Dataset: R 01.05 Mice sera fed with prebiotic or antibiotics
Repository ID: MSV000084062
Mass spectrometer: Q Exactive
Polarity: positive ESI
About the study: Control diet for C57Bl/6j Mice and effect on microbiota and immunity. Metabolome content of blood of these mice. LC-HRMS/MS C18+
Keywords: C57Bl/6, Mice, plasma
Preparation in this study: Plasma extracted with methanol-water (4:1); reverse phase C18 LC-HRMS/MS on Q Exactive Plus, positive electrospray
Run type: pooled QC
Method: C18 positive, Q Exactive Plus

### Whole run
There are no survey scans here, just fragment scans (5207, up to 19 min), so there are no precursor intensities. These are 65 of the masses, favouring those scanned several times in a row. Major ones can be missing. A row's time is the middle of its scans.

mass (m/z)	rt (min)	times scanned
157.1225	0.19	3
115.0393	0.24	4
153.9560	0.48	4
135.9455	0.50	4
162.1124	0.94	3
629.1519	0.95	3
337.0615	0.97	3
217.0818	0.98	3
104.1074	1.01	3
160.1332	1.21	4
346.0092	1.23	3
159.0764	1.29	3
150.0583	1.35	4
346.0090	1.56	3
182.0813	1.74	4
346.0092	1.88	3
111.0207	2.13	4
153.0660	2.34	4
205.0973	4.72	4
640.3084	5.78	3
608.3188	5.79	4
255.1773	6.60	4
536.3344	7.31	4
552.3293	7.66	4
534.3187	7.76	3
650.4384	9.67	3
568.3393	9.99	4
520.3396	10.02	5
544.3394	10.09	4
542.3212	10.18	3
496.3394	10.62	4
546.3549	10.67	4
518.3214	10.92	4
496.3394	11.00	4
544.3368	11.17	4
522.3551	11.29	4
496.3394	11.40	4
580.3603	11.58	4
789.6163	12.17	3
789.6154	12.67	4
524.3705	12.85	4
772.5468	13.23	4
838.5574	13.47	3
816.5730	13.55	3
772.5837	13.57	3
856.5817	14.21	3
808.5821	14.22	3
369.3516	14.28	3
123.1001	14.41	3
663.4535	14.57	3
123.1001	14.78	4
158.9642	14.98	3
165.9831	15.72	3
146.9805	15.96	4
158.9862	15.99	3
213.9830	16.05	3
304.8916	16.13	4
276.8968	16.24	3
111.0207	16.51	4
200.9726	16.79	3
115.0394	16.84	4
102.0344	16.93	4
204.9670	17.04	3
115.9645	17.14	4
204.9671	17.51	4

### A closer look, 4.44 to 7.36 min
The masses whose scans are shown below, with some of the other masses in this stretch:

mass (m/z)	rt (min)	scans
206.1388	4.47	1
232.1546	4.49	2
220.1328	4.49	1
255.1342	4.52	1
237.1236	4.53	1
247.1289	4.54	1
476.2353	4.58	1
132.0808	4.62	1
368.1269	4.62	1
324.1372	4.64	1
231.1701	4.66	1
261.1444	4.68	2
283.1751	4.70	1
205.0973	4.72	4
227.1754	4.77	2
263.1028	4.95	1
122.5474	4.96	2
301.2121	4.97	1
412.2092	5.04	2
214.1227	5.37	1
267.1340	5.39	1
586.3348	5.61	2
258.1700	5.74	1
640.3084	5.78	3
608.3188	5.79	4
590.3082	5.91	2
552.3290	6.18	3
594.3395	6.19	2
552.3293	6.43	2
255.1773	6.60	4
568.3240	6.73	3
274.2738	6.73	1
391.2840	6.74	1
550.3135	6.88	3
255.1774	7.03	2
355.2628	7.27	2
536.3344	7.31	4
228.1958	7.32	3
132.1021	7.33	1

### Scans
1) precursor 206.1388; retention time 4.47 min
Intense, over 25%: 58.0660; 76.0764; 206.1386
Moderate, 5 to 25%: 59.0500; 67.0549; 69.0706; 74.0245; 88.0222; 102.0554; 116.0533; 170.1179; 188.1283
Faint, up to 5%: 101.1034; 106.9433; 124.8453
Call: C9H19NO4, seen as [M+H]+. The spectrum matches Dexpanthenol, C(O)CCNC(=O)C(O)C(C)(C)CO (MSI level 2).
Peak assignments:
- 58.0660 C3H8N+ (C6H12O4 lost)
- 59.0500 C3H7O+ (C6H13NO3 lost)
- 67.0549 C5H7+
- 69.0706 C5H9+ (C4H11NO4 lost)
- 74.0245 C2H4NO2+ (C7H16O2 lost)
- 76.0764 C3H10NO+ (C6H10O3 lost)
- 102.0554 C4H8NO2+ from *C(=O)NCCCO
- 170.1179 C9H16NO2+ (2 H2O lost)
- 188.1283 C9H18NO3+ (H2O lost)
- 206.1386 precursor

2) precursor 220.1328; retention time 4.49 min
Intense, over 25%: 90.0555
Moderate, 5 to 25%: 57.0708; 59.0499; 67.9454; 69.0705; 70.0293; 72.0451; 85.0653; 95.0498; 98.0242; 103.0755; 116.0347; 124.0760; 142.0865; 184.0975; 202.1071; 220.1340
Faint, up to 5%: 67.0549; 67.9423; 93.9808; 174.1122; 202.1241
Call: C13H18NO2+ fits the precursor's mass; [M+H]+ of C13H17NO2. Structure not assigned.
Peak assignments:
- 57.0708 C4H9+ (C9H9NO2 lost)
- 59.0499 C3H7O+ (C10H11NO lost)
- 67.0549 C5H7+ (C8H11NO2 lost)
- 69.0705 C5H9+ (C8H9NO2 lost)
- 70.0293 C3H4NO+ (C10H14O lost)
- 72.0451 C3H6NO+ (C10H12O lost)
- 85.0653 C5H9O+ (C8H9NO lost)
- 90.0555 C3H8NO2+ (C10H10 lost)
- 95.0498 C6H7O+ (C7H11NO lost)
- 98.0242 C4H4NO2+ (C9H14 lost)
- 103.0755 C5H11O2+ (C8H7N lost)
- 124.0760 C7H10NO+ (C6H8O lost)
- 142.0865 C7H12NO2+ (C6H6 lost)
- 220.1340 precursor

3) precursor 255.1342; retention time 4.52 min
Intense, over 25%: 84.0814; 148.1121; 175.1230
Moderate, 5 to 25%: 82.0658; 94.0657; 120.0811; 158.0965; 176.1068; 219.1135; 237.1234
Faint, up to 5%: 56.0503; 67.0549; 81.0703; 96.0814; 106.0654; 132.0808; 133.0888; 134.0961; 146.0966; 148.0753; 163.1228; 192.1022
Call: [M+H]+ of C12H18N2O4, probably pyrraline, NC(CCCCn1c(C=O)ccc1CO)C(=O)O. Estimated probability 0.70.
Peak assignments:
- 82.0658 C5H8N+ (C7H11NO4 lost)
- 84.0814 C5H10N+ (C7H9NO4 lost)
- 94.0657 C6H8N+ (C6H11NO4 lost)
- 120.0811 C8H10N+ (C4H9NO4 lost)
- 148.1121 C10H14N+ (C2H5NO4 lost)
- 158.0965 C11H12N+
- 175.1230 C11H15N2+ (CH4O4 lost)
- 176.1068 C11H14NO+ (CH5NO3 lost)
- 219.1135 C12H15N2O2+ (2 H2O lost)
- 237.1234 C12H17N2O3+ (H2O lost)
Chance of each structure for C12H18N2O4 [M+H]+:
- pyrraline, NC(CCCCn1c(C=O)ccc1CO)C(=O)O (0.70)
- NC(CCCCc1cc(CO)[nH]c1C=O)C(=O)O (0.04)
- other (0.26)

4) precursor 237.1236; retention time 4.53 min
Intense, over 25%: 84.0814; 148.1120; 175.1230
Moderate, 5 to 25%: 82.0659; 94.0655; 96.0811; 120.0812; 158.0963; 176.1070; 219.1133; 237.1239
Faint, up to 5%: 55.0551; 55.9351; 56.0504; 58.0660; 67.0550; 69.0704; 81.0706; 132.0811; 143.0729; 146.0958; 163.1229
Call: Comes out with scan 3, and the two masses fit one molecule, C12H18N2O4, as [M+H]+ there and [M+H-H2O]+ here. That would make the ion C12H17N2O3+.
Peak assignments:
- 56.0504 C3H6N+ (C9H11NO3 lost)
- 82.0659 C5H8N+ (C7H9NO3 lost)
- 84.0814 C5H10N+ (C7H7NO3 lost)
- 94.0655 C6H8N+ (C6H9NO3 lost)
- 96.0811 C6H10N+ (C6H7NO3 lost)
- 120.0812 C8H10N+ (C4H7NO3 lost)
- 148.1120 C10H14N+ (C2H3NO3 lost)
- 158.0963 C11H12N+ (CH5NO3 lost)
- 175.1230 C11H15N2+ (CH2O3 lost)
- 176.1070 C11H14NO+ (CH3NO2 lost)
- 219.1133 C12H15N2O2+ (H2O lost)
- 237.1239 precursor
Chance of each structure for C12H18N2O4 [M+H-H2O]+:
- pyrraline, NC(CCCCn1c(C=O)ccc1CO)C(=O)O (0.25)
- other (0.75)

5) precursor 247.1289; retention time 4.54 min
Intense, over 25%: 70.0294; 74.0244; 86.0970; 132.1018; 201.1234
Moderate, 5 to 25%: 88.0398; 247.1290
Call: Ion C10H19N2O5+, likely [M+H]+ of C10H18N2O5; structure open. Estimated probability 0.99.
Peak assignments:
- 70.0294 C3H4NO+ (C7H15NO4 lost)
- 74.0244 C2H4NO2+ (C8H15NO3 lost)
- 86.0970 C5H12N+ (C5H7NO5 lost)
- 88.0398 C3H6NO2+ (C7H13NO3 lost)
- 132.1018 C6H14NO2+ (C4H5NO3 lost)
- 201.1234 C9H17N2O3+ (CH2O2 lost)
- 247.1290 precursor
Chance of each structure for C10H18N2O5 [M+H]+:
- beta-Aspartylleucine, CC(C)CC(NC(=O)CC(N)C(=O)O)C(=O)O (0.43)
- Asp-Ile, CCC(C)C(NC(=O)C(N)CC(=O)O)C(=O)O (0.03)
- other (0.54)

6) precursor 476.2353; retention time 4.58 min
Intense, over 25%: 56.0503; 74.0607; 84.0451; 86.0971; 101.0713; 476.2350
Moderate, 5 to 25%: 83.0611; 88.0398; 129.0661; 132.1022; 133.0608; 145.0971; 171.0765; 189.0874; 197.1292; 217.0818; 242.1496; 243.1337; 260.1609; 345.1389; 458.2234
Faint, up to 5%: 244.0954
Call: Low-mass fragments fit 171.0765 C7H11N2O3+, 145.0971 C6H13N2O2+, 132.1022 C6H14NO2+, 129.0661 C5H9N2O2+, 101.0713 C4H9N2O+, 88.0398 C3H6NO2+, 86.0971 C5H12N+, 84.0451 C4H6NO+, 83.0611 C4H7N2+, 74.0607 C3H8NO+, 56.0503 C3H6N+. Possible markers: 86.0971 (leucine or isoleucine immonium), 84.0451 (glutamate or glutamine fragment).

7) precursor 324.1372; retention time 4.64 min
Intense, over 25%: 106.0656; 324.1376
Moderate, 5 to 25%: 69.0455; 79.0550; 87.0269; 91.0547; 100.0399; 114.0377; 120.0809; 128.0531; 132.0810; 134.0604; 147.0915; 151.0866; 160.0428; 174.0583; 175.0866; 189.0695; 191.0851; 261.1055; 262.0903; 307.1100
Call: The ion is C15H22N3O3S+. Estimated probability 1.00. Class: Carboxylic acids and derivatives.
Peak assignments:
- 69.0455 C3H5N2+
- 79.0550 C6H7+
- 87.0269 C4H7S+
- 91.0547 C7H7+
- 100.0399 C4H6NO2+
- 106.0656 C7H8N+
- 114.0377 C5H8NS+
- 120.0809 C8H10N+
- 128.0531 C6H10NS+ (C9H12N2O3 lost)
- 132.0810 C9H10N+ (C6H12N2O3S lost)
- 134.0604 C8H8NO+ (C7H14N2O2S lost)
- 147.0915 C9H11N2+ (C6H11NO3S lost)
- 151.0866 C8H11N2O+ (C7H11NO2S lost)
- 160.0428 C6H10NO2S+ (C9H12N2O lost)
- 174.0583 C7H12NO2S+ (C8H10N2O lost)
- 175.0866 C10H11N2O+ (C5H11NO2S lost)
- 189.0695 C7H13N2O2S+ (C8H9NO lost)
- 191.0851 C7H15N2O2S+ (C8H7NO lost)
- 261.1055 C14H17N2OS+ (CH5NO2 lost)
- 262.0903 C14H16NO2S+ (CH6N2O lost)
- 324.1376 precursor

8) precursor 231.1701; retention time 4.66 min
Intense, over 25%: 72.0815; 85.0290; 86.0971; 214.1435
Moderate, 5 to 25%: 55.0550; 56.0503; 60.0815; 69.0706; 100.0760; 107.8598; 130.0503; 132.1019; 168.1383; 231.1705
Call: Ion C11H23N2O3+, likely [M+H]+ of C11H22N2O3; structure open. Estimated probability 0.97.
Peak assignments:
- 55.0550 C4H7+ (C7H16N2O3 lost)
- 56.0503 C3H6N+ (C8H17NO3 lost)
- 60.0815 C3H10N+ (C8H13NO3 lost)
- 69.0706 C5H9+ (C6H14N2O3 lost)
- 72.0815 C4H10N+ (C7H13NO3 lost)
- 85.0290 C4H5O2+ (C7H18N2O lost)
- 86.0971 C5H12N+ (C6H11NO3 lost)
- 100.0760 C5H10NO+ (C6H13NO2 lost)
- 130.0503 C5H8NO3+ (C6H15N lost)
- 132.1019 C6H14NO2+ (C5H9NO lost)
- 168.1383 C10H18NO+ (CH5NO2 lost)
- 231.1705 precursor
Chance of each structure for C11H22N2O3 [M+H]+:
- Valylleucine, CC(C)CC(NC(=O)C(N)C(C)C)C(=O)O (0.15)
- ValylIsoleucine, CCC(C)C(NC(=O)C(N)C(C)C)C(=O)O (0.09)
- other (0.76)

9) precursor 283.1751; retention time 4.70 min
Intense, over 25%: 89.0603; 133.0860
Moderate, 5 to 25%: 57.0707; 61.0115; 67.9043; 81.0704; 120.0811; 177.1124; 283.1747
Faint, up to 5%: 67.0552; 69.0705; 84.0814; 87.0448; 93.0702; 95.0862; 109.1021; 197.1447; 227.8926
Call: C12H26O7, seen as [M+H]+; assigned to Hexaethylene glycol, OCCOCCOCCOCCOCCOCCO. Estimated probability 0.90.
Peak assignments:
- 57.0707 C4H9+
- 81.0704 C6H9+
- 89.0603 C4H9O2+ from *CCOCCO
- 133.0860 C6H13O3+ from *CCOCCOCCO
- 177.1124 C8H17O4+ from *CCOCCOCCOCCO
- 283.1747 precursor
Chance of each structure for C12H26O7 [M+H]+:
- Hexaethylene glycol, OCCOCCOCCOCCOCCOCCO (0.90)
- other (0.10)

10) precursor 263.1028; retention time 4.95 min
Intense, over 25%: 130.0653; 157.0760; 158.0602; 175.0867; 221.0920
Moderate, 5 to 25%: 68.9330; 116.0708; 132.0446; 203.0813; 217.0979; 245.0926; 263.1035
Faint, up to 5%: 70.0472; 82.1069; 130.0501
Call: Ion C13H15N2O4+, likely [M+H]+ of C13H14N2O4; structure open. Estimated probability 0.99. Class: Indoles and derivatives.
Peak assignments:
- 116.0708 C5H10NO2+ (C8H5NO2 lost)
- 130.0501 C5H8NO3+ (C8H7NO lost)
- 130.0653 C9H8N+ (C4H7NO4 lost)
- 132.0446 C8H6NO+ (C5H9NO3 lost)
- 157.0760 C10H9N2+ (C3H6O4 lost)
- 158.0602 C10H8NO+ (C3H7NO3 lost)
- 175.0867 C10H11N2O+ (C3H4O3 lost)
- 203.0813 C11H11N2O2+ (C2H4O2 lost)
- 217.0979 C12H13N2O2+ (CH2O2 lost)
- 221.0920 C11H13N2O3+ (C2H2O lost)
- 245.0926 C13H13N2O3+ (H2O lost)
- 263.1035 precursor
Chance of each structure for C13H14N2O4 [M+H]+:
- CC(=O)N1C(C(=O)O)CC2(O)c3ccccc3NC12 (0.40)
- 2-acetamido-3-(2-oxo-1,3-dihydroindol-3-yl)propanoic acid, CC(=O)NC(CC1C(=O)Nc2ccccc21)C(=O)O (0.16)
- other (0.44)

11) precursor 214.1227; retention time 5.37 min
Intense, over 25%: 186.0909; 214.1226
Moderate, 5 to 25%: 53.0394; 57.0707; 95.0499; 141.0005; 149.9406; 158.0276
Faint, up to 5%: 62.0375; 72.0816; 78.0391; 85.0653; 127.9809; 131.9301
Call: The ion is C14H16NO+.

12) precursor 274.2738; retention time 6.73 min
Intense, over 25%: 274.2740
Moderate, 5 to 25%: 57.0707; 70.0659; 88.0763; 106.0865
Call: The ion is C16H36NO2+. Estimated probability 1.00.
Peak assignments:
- 57.0707 C4H9+
- 70.0659 C4H8N+
- 88.0763 C4H10NO+ (C12H26O lost)
- 106.0865 C4H12NO2+ (C12H24 lost)
- 274.2740 precursor

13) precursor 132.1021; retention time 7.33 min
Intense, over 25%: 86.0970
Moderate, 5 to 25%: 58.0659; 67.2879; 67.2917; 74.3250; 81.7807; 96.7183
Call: Ion C6H14NO2+, likely [M+H]+ of C6H13NO2; structure open. A better scan would help confirm this. Estimated probability 0.84.
Peak assignments:
- 58.0659 C3H8N+ (C3H6O2 lost)
- 86.0970 C5H12N+ (CH2O2 lost)
Chance of each structure for C6H13NO2 [M+H]+:
- Isoleucine, CCC(C)C(N)C(=O)O (0.43)
- Leucine, CC(C)CC(N)C(=O)O (0.08)
- Norleucine, CCCCC(N)C(=O)O (0.03)
- other (0.46)

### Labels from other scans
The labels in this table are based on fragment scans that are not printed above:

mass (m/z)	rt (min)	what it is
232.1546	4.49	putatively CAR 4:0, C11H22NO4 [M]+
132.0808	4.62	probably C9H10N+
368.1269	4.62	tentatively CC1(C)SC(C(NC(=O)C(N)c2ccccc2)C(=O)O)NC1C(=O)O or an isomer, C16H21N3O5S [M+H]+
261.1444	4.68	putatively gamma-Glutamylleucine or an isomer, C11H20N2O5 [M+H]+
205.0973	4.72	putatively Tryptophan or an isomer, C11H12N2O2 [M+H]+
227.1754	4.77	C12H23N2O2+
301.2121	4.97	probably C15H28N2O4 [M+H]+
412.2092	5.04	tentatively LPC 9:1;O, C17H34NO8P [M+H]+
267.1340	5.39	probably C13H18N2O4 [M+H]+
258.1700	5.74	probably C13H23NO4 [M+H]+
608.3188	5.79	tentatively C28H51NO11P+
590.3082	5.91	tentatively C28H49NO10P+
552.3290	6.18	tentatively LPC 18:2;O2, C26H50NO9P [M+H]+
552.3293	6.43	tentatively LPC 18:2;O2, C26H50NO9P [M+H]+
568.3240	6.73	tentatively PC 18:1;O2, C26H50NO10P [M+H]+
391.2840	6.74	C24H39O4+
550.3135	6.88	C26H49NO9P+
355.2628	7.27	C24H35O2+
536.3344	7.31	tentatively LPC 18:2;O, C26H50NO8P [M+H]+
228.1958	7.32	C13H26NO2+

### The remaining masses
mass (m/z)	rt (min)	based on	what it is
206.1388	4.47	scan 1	putatively Dexpanthenol, C9H19NO4 [M+H]+
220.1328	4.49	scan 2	probably C13H17NO2 [M+H]+
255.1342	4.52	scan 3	likely pyrraline, C12H18N2O4 [M+H]+
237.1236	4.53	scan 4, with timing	probably [M+H-H2O]+ of the molecule that gives 255.1342 (likely pyrraline)
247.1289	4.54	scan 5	probably C10H18N2O5 [M+H]+
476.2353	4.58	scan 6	unassigned
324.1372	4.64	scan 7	C15H22N3O3S+
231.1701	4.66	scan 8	probably C11H22N2O3 [M+H]+
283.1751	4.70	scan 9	Hexaethylene glycol, C12H26O7 [M+H]+, usually a lab contaminant
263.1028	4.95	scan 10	probably C13H14N2O4 [M+H]+
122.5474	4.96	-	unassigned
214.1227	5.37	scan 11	probably C14H16NO+
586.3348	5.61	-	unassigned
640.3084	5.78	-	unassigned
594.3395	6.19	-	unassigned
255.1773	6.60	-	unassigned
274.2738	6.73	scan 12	C16H36NO2+
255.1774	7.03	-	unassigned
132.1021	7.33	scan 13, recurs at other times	probably C6H13NO2 [M+H]+ (perhaps background, or a peak's tail)

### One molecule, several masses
- At 4.52 min, 2 masses probably come from one molecule, likely pyrraline (C12H18N2O4): 255.1342 [M+H]+ and 237.1236 [M+H-H2O]+.